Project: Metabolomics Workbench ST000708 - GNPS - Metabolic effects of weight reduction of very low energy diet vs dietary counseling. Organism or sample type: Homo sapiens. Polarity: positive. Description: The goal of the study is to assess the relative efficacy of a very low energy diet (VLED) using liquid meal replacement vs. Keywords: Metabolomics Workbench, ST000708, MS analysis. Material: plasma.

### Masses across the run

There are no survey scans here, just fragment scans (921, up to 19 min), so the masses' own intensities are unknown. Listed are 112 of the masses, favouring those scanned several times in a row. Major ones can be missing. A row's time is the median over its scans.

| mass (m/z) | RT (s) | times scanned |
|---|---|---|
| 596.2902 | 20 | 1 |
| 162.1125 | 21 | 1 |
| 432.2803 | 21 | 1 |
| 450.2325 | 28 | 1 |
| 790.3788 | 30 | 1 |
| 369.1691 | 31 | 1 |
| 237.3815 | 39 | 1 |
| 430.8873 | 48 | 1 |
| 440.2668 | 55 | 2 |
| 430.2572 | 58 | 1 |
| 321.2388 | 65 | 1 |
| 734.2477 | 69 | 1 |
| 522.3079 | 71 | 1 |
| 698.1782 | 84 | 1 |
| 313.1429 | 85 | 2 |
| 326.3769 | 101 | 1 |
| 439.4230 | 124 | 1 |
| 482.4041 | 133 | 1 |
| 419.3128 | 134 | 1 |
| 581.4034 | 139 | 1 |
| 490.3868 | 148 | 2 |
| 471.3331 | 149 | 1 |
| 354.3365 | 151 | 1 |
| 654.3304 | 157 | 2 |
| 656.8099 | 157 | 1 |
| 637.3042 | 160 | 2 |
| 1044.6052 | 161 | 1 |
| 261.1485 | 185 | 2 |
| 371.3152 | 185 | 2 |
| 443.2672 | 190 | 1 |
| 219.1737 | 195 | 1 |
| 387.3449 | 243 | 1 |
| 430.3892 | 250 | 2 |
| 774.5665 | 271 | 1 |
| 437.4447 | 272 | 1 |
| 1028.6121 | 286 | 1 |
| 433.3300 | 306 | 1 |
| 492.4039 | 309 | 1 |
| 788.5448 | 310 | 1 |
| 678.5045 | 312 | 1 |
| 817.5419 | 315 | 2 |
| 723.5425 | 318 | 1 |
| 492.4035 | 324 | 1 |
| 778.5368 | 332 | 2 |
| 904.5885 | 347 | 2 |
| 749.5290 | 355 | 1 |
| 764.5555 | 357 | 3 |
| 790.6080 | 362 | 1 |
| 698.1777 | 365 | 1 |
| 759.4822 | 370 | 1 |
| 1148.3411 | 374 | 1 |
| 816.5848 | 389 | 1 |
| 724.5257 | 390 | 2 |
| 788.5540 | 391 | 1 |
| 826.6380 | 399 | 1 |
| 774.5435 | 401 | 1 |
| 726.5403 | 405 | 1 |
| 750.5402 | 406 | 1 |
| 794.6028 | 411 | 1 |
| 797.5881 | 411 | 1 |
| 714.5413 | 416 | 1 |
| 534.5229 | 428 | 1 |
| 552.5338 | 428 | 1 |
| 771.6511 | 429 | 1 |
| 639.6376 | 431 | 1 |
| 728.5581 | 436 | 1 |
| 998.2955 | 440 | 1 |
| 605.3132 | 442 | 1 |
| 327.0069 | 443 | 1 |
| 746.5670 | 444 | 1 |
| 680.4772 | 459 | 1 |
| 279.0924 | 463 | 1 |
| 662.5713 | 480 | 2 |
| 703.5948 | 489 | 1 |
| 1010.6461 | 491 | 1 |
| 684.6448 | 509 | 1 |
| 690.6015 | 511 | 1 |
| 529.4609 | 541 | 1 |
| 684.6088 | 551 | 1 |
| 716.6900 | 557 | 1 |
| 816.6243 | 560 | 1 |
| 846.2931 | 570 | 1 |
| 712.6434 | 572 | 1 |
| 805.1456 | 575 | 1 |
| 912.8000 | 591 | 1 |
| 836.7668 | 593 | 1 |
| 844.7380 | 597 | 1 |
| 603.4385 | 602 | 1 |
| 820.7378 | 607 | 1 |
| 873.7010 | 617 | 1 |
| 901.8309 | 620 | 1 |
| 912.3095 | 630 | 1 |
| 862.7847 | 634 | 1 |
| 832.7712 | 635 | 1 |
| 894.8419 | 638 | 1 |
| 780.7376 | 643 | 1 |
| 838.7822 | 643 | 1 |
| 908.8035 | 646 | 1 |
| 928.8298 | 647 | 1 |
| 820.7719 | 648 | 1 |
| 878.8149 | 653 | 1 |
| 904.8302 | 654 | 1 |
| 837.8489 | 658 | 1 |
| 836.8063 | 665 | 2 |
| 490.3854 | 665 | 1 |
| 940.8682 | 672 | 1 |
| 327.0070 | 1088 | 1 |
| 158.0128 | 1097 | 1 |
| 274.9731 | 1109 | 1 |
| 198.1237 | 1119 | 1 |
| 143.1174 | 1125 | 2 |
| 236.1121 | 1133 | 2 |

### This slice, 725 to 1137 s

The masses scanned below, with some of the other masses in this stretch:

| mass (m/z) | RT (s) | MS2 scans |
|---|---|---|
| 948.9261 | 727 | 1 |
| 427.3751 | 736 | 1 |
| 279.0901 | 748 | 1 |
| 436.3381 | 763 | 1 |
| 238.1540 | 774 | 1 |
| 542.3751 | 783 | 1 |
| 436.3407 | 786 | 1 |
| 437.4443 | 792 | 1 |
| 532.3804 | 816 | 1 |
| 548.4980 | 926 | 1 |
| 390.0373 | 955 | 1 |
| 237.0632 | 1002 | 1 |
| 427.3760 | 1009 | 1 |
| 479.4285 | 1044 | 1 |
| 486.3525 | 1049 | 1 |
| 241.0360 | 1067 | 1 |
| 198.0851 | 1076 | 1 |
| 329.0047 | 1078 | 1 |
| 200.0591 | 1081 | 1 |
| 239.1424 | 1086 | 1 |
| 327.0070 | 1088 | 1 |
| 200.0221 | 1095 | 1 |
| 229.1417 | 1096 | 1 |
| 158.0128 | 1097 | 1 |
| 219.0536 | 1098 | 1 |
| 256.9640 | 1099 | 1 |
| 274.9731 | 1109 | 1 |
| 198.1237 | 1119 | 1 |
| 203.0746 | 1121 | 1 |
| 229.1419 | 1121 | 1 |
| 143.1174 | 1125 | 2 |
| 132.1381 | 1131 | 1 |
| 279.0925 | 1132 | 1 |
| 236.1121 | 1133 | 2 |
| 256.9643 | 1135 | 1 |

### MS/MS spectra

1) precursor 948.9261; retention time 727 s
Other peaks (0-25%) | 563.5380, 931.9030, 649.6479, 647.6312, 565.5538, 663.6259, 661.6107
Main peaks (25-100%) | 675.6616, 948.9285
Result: Ion formula probably C61H122NO5+.
Peak formulas, by exact mass: 563.5380 = C37H71O3+; 565.5538 = C37H73O3+; 647.6312 = C43H83O3+; 649.6479 = C43H85O3+; 663.6259 = C43H83O4+; 675.6616 = C45H87O3+; 931.9030 = C61H119O5+ (NH3 lost); 948.9285 = C61H122NO5+ (precursor)

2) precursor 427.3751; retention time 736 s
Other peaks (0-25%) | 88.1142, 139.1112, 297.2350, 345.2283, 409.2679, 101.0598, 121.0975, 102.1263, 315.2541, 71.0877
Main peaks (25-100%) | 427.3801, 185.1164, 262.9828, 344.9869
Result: The ion is C26H51O4+. This scan alone may not settle the call.

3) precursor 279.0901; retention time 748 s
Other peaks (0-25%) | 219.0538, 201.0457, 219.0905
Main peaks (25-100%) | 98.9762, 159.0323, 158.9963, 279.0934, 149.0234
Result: Likely metal adduct ion. (p = 0.56)

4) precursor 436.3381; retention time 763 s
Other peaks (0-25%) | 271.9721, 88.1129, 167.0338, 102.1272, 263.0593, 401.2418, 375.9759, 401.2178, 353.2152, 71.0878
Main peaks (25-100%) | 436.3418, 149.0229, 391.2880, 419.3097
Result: Small ions: 102.1272 C6H16N+, 88.1129 C5H14N+. Formula: undetermined. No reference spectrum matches.

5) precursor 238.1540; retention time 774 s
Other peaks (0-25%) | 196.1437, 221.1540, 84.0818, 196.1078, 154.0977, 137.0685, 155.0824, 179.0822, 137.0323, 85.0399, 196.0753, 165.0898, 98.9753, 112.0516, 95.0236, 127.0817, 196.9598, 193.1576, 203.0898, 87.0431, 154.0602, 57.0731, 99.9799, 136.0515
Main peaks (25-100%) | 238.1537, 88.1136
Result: Mass differences fit C2H2O to 196.1437, C3H6 to 196.1078. Small ions: 95.0236 C4H3N2O+, 85.0399 C3H5N2O+. Formula: undetermined. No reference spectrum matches.

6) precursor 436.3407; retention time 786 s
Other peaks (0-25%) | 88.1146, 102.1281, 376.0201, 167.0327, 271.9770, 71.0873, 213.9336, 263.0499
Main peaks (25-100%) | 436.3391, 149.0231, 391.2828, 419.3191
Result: Ion formula probably C26H46NO4+. This ion alone may not settle the call. (p = 0.79).
Peak formulas, by exact mass: 149.0231 = C8H5O3+; 167.0327 = C8H7O4+; 391.2828 = C24H39O4+ (C2H7N lost); 436.3391 = C26H46NO4+ (precursor)

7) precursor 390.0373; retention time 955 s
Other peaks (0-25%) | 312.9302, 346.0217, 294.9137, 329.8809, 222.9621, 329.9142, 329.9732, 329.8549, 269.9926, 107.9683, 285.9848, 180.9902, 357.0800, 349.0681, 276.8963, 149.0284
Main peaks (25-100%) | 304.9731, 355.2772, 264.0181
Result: Likely inorganic or metal-containing ion. (p = 0.65)

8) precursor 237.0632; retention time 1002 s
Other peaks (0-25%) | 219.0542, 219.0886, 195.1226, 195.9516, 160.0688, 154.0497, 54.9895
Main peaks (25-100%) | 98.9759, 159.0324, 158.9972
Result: Likely metal adduct ion. (p = 0.56)

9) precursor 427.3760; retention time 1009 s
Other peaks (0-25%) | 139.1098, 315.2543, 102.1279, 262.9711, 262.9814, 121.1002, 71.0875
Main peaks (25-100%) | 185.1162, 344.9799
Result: Small ions: 121.1002 C9H13+, 102.1279 C6H16N+. Formula: undetermined. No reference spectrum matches.

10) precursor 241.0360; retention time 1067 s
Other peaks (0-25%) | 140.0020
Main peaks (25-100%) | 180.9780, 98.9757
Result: Likely metal adduct ion. (p = 0.53)

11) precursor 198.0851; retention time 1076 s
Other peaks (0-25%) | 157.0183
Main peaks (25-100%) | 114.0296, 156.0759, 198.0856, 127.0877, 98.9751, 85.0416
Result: Mass differences fit C2H2O to 156.0759. Small ions: 156.0759 C6H10N3O2+. Formula: undetermined. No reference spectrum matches.

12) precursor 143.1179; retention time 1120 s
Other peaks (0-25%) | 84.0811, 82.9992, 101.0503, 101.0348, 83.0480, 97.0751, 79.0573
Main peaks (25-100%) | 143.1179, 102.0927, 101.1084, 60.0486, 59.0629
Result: Ion formula probably C7H15N2O+. This ion alone may not settle the call.

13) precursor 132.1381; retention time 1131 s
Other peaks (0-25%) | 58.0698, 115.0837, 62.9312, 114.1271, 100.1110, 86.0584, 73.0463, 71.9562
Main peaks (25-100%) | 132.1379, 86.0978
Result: Ion formula probably C7H18NO+. The call may need more than this one scan.

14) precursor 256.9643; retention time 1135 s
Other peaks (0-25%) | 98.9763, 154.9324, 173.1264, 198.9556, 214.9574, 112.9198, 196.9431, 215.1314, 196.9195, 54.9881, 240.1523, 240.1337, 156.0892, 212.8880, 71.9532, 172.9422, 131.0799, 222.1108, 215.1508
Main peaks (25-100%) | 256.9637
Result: Likely inorganic or metal-containing ion. (p = 0.80)

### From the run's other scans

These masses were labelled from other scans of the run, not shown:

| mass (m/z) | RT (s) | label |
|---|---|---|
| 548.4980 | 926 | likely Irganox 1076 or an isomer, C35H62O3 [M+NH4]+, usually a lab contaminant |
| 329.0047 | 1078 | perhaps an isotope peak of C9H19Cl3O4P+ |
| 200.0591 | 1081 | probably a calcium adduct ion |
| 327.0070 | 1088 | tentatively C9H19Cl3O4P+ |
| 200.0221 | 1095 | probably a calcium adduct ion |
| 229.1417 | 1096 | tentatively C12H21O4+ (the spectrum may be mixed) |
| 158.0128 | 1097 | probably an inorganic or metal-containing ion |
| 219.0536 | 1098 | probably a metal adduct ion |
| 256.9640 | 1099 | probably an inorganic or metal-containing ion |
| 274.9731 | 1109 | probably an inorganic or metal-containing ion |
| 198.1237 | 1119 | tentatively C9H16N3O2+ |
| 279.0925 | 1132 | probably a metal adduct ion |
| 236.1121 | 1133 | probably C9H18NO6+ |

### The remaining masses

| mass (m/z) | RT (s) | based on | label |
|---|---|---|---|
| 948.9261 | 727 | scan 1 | tentatively C61H122NO5+ |
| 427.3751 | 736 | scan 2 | probably C26H51O4+ |
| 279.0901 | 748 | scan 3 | probably a metal adduct ion |
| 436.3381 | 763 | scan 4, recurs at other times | unknown (perhaps background, or a peak's tail) |
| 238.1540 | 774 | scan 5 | unknown |
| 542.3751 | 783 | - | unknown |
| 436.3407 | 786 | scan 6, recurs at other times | tentatively C26H46NO4+ (perhaps background, or a peak's tail) |
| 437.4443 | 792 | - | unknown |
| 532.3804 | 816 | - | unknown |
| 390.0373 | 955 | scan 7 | probably an inorganic or metal-containing ion |
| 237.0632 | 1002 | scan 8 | probably a metal adduct ion |
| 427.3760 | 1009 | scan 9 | unknown |
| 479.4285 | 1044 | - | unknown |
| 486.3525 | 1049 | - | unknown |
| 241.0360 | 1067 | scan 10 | probably a metal adduct ion |
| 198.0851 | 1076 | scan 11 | unknown |
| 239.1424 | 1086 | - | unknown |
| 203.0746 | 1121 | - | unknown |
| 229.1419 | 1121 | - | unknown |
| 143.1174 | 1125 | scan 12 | tentatively C7H15N2O+ |
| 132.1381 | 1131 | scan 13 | tentatively C7H18NO+ |
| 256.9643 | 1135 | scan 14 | probably an inorganic or metal-containing ion |